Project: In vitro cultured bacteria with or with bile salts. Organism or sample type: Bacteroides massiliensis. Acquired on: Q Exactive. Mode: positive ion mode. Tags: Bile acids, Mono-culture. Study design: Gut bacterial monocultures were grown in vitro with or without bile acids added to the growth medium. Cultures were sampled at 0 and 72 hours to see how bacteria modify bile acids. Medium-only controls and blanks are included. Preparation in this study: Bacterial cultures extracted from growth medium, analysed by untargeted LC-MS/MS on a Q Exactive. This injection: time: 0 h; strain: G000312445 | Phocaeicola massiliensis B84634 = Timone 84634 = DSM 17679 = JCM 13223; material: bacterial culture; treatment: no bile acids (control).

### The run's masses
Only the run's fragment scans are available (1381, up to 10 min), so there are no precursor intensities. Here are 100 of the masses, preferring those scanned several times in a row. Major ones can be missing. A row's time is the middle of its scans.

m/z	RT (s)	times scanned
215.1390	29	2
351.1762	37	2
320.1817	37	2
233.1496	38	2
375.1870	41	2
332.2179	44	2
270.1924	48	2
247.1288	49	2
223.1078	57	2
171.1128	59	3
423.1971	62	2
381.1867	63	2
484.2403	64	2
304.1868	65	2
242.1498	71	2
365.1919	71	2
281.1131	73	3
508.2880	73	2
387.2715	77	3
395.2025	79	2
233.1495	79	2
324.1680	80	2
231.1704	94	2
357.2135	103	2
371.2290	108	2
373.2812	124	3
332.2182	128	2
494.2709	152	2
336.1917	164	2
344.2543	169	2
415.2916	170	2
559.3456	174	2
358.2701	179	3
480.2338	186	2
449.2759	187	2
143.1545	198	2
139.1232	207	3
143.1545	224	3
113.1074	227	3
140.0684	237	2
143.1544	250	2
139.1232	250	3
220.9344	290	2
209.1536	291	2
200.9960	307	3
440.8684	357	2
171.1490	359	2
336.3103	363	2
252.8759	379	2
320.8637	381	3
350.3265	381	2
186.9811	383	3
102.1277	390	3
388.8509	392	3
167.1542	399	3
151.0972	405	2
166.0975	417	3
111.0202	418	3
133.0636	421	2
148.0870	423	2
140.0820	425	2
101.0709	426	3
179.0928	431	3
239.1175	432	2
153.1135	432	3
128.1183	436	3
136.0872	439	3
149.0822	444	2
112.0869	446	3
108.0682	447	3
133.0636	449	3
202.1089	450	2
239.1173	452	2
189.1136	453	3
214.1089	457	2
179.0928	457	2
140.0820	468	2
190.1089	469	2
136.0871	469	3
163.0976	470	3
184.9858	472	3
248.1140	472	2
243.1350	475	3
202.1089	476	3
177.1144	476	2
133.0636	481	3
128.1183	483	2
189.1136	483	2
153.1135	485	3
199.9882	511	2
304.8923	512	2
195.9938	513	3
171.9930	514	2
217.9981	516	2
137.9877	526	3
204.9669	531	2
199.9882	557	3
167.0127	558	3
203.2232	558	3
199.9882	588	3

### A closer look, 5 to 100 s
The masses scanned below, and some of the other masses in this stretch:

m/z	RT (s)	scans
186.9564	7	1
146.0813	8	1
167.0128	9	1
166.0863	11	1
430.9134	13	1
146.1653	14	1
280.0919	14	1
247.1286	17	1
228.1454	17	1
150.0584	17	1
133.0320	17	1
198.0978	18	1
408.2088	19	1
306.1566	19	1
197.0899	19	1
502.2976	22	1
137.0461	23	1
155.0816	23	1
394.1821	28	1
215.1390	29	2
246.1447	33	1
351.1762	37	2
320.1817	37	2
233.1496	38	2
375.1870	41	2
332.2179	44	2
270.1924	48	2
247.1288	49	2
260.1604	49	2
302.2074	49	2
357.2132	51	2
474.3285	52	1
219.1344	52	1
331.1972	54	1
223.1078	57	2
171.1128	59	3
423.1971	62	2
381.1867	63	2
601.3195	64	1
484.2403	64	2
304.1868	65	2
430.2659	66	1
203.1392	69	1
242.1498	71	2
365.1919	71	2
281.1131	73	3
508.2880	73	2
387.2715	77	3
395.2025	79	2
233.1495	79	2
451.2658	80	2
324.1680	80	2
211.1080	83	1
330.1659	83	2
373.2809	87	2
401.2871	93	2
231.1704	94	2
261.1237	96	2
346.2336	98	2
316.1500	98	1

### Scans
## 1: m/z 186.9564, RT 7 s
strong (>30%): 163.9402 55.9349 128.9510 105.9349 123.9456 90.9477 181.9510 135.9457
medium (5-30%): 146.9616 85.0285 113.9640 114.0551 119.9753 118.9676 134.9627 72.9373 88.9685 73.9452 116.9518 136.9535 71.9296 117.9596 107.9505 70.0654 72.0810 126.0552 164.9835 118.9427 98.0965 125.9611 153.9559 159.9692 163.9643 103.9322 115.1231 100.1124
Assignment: Likely inorganic or metal-containing ion.

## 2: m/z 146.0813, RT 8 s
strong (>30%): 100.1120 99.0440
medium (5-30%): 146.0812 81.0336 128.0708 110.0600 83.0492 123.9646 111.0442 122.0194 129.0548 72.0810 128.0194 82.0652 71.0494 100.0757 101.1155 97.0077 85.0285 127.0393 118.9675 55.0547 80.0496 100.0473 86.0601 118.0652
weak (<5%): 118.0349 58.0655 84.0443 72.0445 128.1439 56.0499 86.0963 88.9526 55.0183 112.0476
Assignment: C6H12NO3+; most likely C6H11NO3 as [M+H]+. No structure assigned.
Annotated peaks: 55.0547: C4H7+ loss of C2H5NO3; 58.0655: C3H8N+ loss of C3H4O3; 71.0494: C4H7O+ loss of C2H5NO2; 72.0445: C3H6NO+ loss of C3H6O2; 72.0810: C4H10N+ loss of C2H2O3; 80.0496: C5H6N+; 81.0336: C5H5O+; 82.0652: C5H8N+ loss of CH2O2 + H2O; 83.0492: C5H7O+ loss of CH5NO2; 84.0443: C4H6NO+ loss of C2H6O2; 85.0285: C4H5O2+ loss of C2H7NO; 86.0601: C4H8NO+ loss of C2H4O2; 99.0440: C5H7O2+ loss of CH5NO; 100.0757: C5H10NO+ loss of CH2O2; 110.0600: C6H8NO+ loss of 2 H2O; 111.0442: C6H7O2+ loss of H2O + NH3; 128.0708: C6H10NO2+ loss of H2O; 129.0548: C6H9O3+ loss of NH3; 146.0812: C6H12NO3+ (precursor)

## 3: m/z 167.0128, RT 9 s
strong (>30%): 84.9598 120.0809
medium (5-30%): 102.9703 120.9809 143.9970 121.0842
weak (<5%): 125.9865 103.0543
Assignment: Reads as calcium adduct ion (CaC5H7N2O2+).

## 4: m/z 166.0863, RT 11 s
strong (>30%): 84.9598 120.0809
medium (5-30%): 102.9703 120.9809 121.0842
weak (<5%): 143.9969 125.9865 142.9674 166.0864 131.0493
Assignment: The ion is C9H12NO2+. This scan alone may not settle the call. Much of the strong signal is not assigned to this ion.

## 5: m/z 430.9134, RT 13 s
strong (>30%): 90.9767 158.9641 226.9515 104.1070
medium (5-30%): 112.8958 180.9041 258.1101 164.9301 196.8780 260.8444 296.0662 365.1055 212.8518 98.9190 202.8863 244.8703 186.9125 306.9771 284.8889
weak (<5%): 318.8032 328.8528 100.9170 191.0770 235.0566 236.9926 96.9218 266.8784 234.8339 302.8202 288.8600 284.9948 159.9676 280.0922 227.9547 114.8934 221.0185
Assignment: Likely salt cluster ion.

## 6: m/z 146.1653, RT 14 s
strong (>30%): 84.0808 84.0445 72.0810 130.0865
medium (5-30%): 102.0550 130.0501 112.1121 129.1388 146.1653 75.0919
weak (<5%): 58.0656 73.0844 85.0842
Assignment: The ion is C7H20N3+. Much of the strong signal is not assigned to this ion.

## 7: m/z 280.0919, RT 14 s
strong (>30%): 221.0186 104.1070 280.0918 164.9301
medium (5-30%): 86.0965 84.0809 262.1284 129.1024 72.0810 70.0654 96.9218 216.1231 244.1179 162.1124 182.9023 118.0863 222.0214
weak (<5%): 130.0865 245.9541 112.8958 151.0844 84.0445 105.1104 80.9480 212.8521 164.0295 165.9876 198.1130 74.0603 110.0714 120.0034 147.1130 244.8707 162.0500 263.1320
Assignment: [M+Na]+ of C8H20NO6P, probably Glycero-3-phosphocholine, C[N+](C)(C)CCOP(=O)([O-])OCC(O)CO. Class: Glycerophospholipids. This scan alone may not settle the call.
Chance of each structure for C8H20NO6P [M+Na]+: Glycero-3-phosphocholine, C[N+](C)(C)CCOP(=O)([O-])OCC(O)CO 0.83; other 0.17
Annotated peaks: 70.0654: C4H8N+; 72.0810: C4H10N+; 84.0445: C4H6NO+; 84.0809: C5H10N+; 86.0965: C5H12N+; 104.1070: C5H14NO+ choline; 118.0863: C5H12NO2+; 130.0865: C6H12NO2+; 162.1124: C7H16NO3+; 221.0186: C5H11NaO6P+ from *CCOP(=O)([O-])OCC(O)CO; 280.0918: C8H20NNaO6P+ (precursor)

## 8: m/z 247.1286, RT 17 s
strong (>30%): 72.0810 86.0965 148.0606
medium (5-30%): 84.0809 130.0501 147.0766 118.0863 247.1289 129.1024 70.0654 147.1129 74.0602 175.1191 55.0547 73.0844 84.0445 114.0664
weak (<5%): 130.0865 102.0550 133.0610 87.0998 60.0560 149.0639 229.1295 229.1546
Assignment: C10H19N2O5+; most likely C10H18N2O5 as [M+H]+. No structure assigned. Class: Carboxylic acids and derivatives.
Annotated peaks: 55.0547: C4H7+; 70.0654: C4H8N+; 72.0810: C4H10N+; 74.0602: C3H8NO+; 84.0445: C4H6NO+; 84.0809: C5H10N+; 86.0965: C5H12N+; 118.0863: C5H12NO2+; 129.1024: C6H13N2O+; 130.0501: C5H8NO3+; 130.0865: C6H12NO2+; 147.0766: C5H11N2O3+; 147.1129: C6H15N2O2+; 148.0606: C5H10NO4+ loss of C5H9NO; 247.1289: C10H19N2O5+ (precursor)

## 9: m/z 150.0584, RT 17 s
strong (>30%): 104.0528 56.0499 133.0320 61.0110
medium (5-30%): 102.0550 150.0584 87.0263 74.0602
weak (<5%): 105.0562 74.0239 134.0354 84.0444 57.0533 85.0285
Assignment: [M+H]+ of Methionine (C5H11NO2S); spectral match. CSCCC(N)C(=O)O.
Annotated peaks: 56.0499: C3H6N+ loss of C2H6O2S; 61.0110: C2H5S+ loss of C3H7NO2; 74.0239: C2H4NO2+ loss of C3H8S; 74.0602: C3H8NO+ loss of C2H4OS; 84.0444: C4H6NO+; 85.0285: C4H5O2+; 87.0263: C4H7S+ loss of CH5NO2; 102.0550: C4H8NO2+ loss of CH4S; 104.0528: C4H10NS+ loss of CH2O2; 133.0320: C5H9O2S+ loss of NH3; 150.0584: C5H12NO2S+ (precursor)

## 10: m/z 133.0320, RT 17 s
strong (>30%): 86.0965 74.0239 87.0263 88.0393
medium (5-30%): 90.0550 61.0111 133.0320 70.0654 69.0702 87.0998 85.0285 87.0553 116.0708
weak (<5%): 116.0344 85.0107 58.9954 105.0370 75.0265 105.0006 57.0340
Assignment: Comes out with scan 9, and together they fit one molecule, C5H11NO2S, as [M+H]+ there and [M+H-NH3]+ here. From this scan alone: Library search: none. No formula scored well. Mass differences fit CH2O2 to 87.0263. By mass alone: 87.0553 C3H7N2O+, 85.0285 C4H5O2+, 69.0702 C5H9+.

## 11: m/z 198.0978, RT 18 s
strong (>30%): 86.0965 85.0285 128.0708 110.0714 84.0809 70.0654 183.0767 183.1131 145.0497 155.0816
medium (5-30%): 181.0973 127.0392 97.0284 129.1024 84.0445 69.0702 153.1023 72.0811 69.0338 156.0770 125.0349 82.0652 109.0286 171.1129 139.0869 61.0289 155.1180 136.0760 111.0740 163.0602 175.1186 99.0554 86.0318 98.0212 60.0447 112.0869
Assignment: Best ion formula, uncertain: C6H16NO6+. This scan alone may not settle the call.
Annotated peaks: 60.0447: C2H6NO+; 61.0289: C2H5O2+; 69.0338: C4H5O+; 69.0702: C5H9+; 70.0654: C4H8N+; 72.0811: C4H10N+; 82.0652: C5H8N+; 84.0445: C4H6NO+; 84.0809: C5H10N+; 85.0285: C4H5O2+; 86.0965: C5H12N+; 97.0284: C5H5O2+; 109.0286: C6H5O2+; 127.0392: C6H7O3+; 145.0497: C6H9O4+ loss of 2 H2O + NH3; 163.0602: C6H11O5+ loss of H2O + NH3

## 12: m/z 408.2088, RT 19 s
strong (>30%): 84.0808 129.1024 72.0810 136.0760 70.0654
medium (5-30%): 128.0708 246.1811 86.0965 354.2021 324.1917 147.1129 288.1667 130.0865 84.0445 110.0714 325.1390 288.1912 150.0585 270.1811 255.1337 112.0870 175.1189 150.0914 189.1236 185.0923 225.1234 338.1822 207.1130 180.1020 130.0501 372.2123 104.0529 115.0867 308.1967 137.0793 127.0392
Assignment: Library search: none. Ranked ion formulas (unconfirmed): C15H30N5O8+, score 0.20. By mass alone: 150.0914 C9H12NO+, 147.1129 C6H15N2O2+, 136.0760 C8H10NO+, 130.0865 C6H12NO2+, 130.0501 C5H8NO3+, 129.1024 C6H13N2O+, 128.0708 C6H10NO2+, 127.0392 C6H7O3+, 115.0867 C5H11N2O+, 112.0870 C5H10N3+, 110.0714 C5H8N3+, 86.0965 C5H12N+, 84.0808 C5H10N+, 84.0445 C4H6NO+, 72.0810 C4H10N+, 70.0654 C4H8N+. Possible markers: 136.0760 (tyrosine immonium), 86.0965 (leucine or isoleucine immonium), 84.0808 (lysine or pipecolate immonium).

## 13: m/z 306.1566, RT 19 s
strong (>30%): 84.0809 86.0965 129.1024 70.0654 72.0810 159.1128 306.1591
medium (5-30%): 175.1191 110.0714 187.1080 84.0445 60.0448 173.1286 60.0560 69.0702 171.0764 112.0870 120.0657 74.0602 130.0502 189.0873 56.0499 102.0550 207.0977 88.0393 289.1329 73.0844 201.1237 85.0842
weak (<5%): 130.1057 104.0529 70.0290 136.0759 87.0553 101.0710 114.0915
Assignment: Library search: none. Ranked ion formulas (unconfirmed): C14H20N5O3+, score 0.72. The first would be C14H19N5O3 as [M+H]+. Assuming C14H20N5O3+: fragments: 201.1237 C9H17N2O3+, 187.1080 C8H15N2O3+, 175.1191 C6H15N4O2+, 173.1286 C8H17N2O2+, 171.0764 C7H11N2O3+, 159.1128 C7H15N2O2+, 136.0759 C8H10NO+, 130.0502 C5H8NO3+, 129.1024 C6H13N2O+, 120.0657 C4H10NO3+, 114.0915 C6H12NO+, 112.0870 C5H10N3+, 110.0714 C5H8N3+, 102.0550 C4H8NO2+, 101.0710 C4H9N2O+, 88.0393 C3H6NO2+, 87.0553 C3H7N2O+, 86.0965 C5H12N+, 84.0809 C5H10N+, 84.0445 C4H6NO+, 74.0602 C3H8NO+, 72.0810 C4H10N+, 70.0654 C4H8N+, 70.0290 C3H4NO+, 69.0702 C5H9+, 60.0448 C2H6NO+, 56.0499 C3H6N+.

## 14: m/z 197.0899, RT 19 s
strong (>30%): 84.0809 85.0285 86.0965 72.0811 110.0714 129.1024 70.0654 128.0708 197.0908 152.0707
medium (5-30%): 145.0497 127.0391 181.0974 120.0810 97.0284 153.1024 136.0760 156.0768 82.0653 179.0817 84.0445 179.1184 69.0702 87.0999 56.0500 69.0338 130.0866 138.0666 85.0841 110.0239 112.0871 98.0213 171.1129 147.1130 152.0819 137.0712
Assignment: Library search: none. Ranked ion formulas (unconfirmed): C7H14N2NaO3+, score 0.10. By mass alone: 156.0768 C6H10N3O2+, 152.0819 C7H10N3O+, 138.0666 C6H8N3O+, 130.0866 C6H12NO2+, 129.1024 C6H13N2O+, 128.0708 C6H10NO2+, 86.0965 C5H12N+, 85.0285 C4H5O2+, 84.0809 C5H10N+, 84.0445 C4H6NO+, 82.0653 C5H8N+, 72.0811 C4H10N+, 70.0654 C4H8N+, 69.0702 C5H9+, 69.0338 C4H5O+, 56.0500 C3H6N+. Possible markers: 86.0965 (leucine or isoleucine immonium), 84.0809 (lysine or pipecolate immonium), 70.0654 (proline immonium).

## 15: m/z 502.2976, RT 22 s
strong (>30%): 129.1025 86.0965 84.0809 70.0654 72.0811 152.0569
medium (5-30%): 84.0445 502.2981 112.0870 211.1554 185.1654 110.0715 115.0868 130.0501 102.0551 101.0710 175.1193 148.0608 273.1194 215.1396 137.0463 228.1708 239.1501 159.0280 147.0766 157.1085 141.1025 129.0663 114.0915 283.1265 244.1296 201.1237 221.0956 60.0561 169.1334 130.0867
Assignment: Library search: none. No formula scored well. By mass alone: 169.1334 C9H17N2O+, 157.1085 C6H13N4O+, 148.0608 C5H10NO4+, 147.0766 C5H11N2O3+, 141.1025 C7H13N2O+, 137.0463 C5H5N4O+, 130.0867 C6H12NO2+, 130.0501 C5H8NO3+, 129.1025 C6H13N2O+, 129.0663 C5H9N2O2+, 115.0868 C5H11N2O+, 114.0915 C6H12NO+, 112.0870 C5H10N3+, 110.0715 C5H8N3+, 102.0551 C4H8NO2+, 101.0710 C4H9N2O+, 86.0965 C5H12N+, 84.0809 C5H10N+, 84.0445 C4H6NO+, 72.0811 C4H10N+, 70.0654 C4H8N+. Possible markers: 86.0965 (leucine or isoleucine immonium), 84.0809 (lysine or pipecolate immonium), 84.0445 (glutamate or glutamine fragment).

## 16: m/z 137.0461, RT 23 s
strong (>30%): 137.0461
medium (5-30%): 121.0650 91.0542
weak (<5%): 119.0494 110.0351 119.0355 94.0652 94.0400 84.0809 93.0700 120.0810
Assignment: The ion is C5H5N4O+.

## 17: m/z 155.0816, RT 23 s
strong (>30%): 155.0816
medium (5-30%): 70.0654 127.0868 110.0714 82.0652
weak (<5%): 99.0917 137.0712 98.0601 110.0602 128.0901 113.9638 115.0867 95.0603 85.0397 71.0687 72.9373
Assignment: Likely Cyclo-prolylglycine, O=C1NCC(=O)N2CCCC12 or a close isomer (C7H10N2O2, [M+H]+). Class: Carboxylic acids and derivatives.
Annotated peaks: 70.0654: C4H8N+ loss of C3H3NO2; 82.0652: C5H8N+ loss of C2H3NO2; 85.0397: C3H5N2O+ loss of C4H6O; 95.0603: C5H7N2+ loss of C2H4O2; 98.0601: C5H8NO+ loss of C2H3NO; 99.0917: C5H11N2+ loss of C2O2; 110.0602: C6H8NO+ loss of CH3NO; 127.0868: C6H11N2O+ loss of CO; 137.0712: C7H9N2O+ loss of H2O; 155.0816: C7H11N2O2+ (precursor)

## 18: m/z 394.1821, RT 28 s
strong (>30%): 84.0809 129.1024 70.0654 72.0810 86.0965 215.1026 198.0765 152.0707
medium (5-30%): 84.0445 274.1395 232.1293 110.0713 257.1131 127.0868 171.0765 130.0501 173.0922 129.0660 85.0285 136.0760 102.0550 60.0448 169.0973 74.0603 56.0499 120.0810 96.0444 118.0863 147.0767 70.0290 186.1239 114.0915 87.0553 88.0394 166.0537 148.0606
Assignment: The ion is C15H28N3O9+. Another ion of the same compound would help confirm this.
Annotated peaks: 56.0499: C3H6N+; 60.0448: C2H6NO+; 70.0290: C3H4NO+; 70.0654: C4H8N+; 72.0810: C4H10N+; 74.0603: C3H8NO+; 84.0445: C4H6NO+; 84.0809: C5H10N+; 85.0285: C4H5O2+; 86.0965: C5H12N+; 87.0553: C3H7N2O+; 88.0394: C3H6NO2+; 96.0444: C5H6NO+; 102.0550: C4H8NO2+; 110.0713: C5H8N3+; 114.0915: C6H12NO+; 118.0863: C5H12NO2+; 120.0810: C8H10N+; 127.0868: C6H11N2O+; 129.0660: C5H9N2O2+; 129.1024: C6H13N2O+; 130.0501: C5H8NO3+; 136.0760: C8H10NO+; 147.0767: C5H11N2O3+; 148.0606: C5H10NO4+; 152.0707: C8H10NO2+; 169.0973: C8H13N2O2+; 171.0765: C7H11N2O3+; 173.0922: C7H13N2O3+; 186.1239: C8H16N3O2+; 198.0765: C9H12NO4+; 215.1026: C9H15N2O4+; 232.1293: C9H18N3O4+; 257.1131: C11H17N2O5+; 274.1395: C11H20N3O5+

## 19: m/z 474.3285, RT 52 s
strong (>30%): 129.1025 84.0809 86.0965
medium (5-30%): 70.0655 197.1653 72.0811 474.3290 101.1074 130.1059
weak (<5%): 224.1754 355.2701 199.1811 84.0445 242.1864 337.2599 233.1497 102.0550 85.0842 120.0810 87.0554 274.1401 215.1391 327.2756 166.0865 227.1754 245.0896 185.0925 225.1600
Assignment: C22H44N5O6+; most likely C22H43N5O6 as [M+H]+. No structure assigned.
Annotated peaks: 70.0655: C4H8N+; 72.0811: C4H10N+; 84.0445: C4H6NO+; 84.0809: C5H10N+; 86.0965: C5H12N+; 101.1074: C5H13N2+; 129.1025: C6H13N2O+; 197.1653: C11H21N2O+; 199.1811: C11H23N2O+; 224.1754: C12H22N3O+; 242.1864: C12H24N3O2+; 355.2701: C18H35N4O3+; 474.3290: C22H44N5O6+ (precursor)

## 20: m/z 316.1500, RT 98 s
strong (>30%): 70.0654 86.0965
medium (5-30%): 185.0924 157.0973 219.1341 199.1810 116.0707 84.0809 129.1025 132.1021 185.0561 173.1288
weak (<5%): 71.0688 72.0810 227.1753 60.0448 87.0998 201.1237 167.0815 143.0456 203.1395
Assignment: C13H22N3O6+; most likely C13H21N3O6 as [M+H]+. No structure assigned.
Annotated peaks: 70.0654: C4H8N+; 72.0810: C4H10N+; 84.0809: C5H10N+; 86.0965: C5H12N+; 116.0707: C5H10NO2+; 129.1025: C6H13N2O+; 132.1021: C6H14NO2+; 157.0973: C7H13N2O2+; 173.1288: C8H17N2O2+; 185.0561: C7H9N2O4+; 185.0924: C8H13N2O3+; 219.1341: C9H19N2O4+ loss of C4H3NO2

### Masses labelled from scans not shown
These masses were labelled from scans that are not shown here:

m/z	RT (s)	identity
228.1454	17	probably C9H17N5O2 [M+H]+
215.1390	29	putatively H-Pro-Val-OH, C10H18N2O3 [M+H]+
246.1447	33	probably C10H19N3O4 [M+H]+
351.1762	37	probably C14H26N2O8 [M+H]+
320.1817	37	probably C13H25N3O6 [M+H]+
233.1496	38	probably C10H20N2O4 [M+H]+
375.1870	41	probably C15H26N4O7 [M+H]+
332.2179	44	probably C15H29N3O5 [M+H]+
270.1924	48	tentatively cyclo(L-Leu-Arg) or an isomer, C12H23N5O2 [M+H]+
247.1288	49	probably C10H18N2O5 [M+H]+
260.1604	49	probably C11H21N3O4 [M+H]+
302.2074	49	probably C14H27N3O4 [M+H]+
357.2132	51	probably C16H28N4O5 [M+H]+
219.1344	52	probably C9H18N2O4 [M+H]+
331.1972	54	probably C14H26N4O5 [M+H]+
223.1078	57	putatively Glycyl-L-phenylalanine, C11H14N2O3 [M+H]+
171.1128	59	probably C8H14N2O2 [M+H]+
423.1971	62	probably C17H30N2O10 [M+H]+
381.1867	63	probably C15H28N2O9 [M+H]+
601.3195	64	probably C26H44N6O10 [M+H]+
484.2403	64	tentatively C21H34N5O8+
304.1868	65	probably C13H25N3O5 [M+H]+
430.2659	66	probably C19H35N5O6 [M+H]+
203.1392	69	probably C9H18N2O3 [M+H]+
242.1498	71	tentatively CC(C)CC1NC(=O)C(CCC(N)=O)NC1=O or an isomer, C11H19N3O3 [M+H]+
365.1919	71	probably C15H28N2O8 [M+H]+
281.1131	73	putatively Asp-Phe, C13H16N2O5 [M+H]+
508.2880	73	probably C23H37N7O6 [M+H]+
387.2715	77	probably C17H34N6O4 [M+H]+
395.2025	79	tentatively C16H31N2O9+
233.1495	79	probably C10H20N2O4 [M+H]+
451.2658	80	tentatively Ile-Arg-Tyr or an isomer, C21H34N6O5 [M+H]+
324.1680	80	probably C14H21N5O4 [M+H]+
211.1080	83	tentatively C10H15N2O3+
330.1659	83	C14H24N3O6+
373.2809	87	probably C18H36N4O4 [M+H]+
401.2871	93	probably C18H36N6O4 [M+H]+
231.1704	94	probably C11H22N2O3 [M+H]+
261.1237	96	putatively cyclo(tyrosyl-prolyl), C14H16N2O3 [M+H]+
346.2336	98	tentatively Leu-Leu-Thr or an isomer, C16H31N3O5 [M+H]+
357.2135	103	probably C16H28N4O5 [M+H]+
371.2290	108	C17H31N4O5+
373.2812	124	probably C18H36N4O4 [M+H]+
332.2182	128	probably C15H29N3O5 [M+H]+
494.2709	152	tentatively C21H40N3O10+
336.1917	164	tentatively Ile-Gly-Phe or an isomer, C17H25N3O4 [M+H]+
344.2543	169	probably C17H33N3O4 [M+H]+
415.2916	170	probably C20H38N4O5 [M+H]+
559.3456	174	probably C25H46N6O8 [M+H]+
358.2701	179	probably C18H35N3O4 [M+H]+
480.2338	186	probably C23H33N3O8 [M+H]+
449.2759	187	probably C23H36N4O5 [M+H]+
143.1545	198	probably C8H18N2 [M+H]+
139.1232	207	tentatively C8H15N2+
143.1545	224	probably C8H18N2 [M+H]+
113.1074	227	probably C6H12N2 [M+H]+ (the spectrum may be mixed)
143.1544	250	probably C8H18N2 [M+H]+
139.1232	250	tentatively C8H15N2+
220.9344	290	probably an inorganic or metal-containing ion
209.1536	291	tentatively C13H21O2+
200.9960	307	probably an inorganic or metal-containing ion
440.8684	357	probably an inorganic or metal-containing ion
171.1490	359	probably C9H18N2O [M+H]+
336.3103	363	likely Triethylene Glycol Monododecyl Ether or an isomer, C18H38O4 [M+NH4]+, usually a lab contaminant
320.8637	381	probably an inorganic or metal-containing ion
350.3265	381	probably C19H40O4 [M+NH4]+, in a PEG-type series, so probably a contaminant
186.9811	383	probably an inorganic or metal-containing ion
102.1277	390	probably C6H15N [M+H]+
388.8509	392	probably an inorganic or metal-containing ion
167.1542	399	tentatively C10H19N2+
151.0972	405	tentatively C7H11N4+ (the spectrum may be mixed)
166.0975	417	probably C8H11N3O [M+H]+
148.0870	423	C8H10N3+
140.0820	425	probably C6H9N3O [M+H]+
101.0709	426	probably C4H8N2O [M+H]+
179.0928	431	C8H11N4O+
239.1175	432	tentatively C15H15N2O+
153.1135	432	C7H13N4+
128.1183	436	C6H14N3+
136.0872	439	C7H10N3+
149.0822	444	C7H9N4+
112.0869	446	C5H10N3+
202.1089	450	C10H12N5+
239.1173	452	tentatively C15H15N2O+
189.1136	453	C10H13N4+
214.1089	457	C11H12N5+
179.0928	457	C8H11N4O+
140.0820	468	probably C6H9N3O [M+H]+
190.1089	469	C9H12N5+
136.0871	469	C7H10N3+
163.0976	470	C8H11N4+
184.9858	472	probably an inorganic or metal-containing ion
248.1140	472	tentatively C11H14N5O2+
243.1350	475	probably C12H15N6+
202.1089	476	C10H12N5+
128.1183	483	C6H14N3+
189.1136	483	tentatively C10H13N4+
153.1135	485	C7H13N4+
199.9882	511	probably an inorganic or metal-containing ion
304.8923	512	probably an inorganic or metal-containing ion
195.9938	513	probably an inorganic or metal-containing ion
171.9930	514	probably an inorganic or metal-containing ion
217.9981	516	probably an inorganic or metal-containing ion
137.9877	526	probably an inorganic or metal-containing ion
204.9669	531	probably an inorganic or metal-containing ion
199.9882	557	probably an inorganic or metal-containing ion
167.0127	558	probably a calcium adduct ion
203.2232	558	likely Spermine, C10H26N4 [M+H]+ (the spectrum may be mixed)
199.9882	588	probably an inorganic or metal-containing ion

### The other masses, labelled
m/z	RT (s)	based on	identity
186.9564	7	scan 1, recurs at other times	probably an inorganic or metal-containing ion (perhaps background, or a peak's tail)
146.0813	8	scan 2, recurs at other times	probably C6H11NO3 [M+H]+ (perhaps background, or a peak's tail)
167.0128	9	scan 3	probably a calcium adduct ion
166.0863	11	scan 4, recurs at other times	probably C9H12NO2+ (the spectrum may be mixed) (perhaps background, or a peak's tail)
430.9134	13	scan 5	probably a salt cluster ion
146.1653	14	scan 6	probably C7H20N3+ (the spectrum may be mixed)
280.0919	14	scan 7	likely Glycero-3-phosphocholine, C8H20NO6P [M+Na]+
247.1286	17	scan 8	probably C10H18N2O5 [M+H]+
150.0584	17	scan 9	putatively Methionine, C5H11NO2S [M+H]+
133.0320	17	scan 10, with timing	probably [M+H-NH3]+ of the molecule that gives 150.0584 (putatively Methionine)
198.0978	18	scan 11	tentatively C6H16NO6+
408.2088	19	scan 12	not assigned
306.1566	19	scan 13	not assigned
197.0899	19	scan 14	not assigned
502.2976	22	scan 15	not assigned
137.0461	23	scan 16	probably C5H5N4O+
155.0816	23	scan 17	likely Cyclo-prolylglycine or an isomer, C7H10N2O2 [M+H]+
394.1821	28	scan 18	probably C15H28N3O9+
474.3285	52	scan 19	probably C22H43N5O6 [M+H]+
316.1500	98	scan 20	probably C13H21N3O6 [M+H]+
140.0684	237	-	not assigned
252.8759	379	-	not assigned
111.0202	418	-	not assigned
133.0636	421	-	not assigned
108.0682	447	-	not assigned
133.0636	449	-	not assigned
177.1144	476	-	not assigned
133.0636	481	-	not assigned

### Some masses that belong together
- At 17 s, 2 masses probably come from one molecule, putatively Methionine (C5H11NO2S): 150.0584 [M+H]+ and 133.0320 [M+H-NH3]+.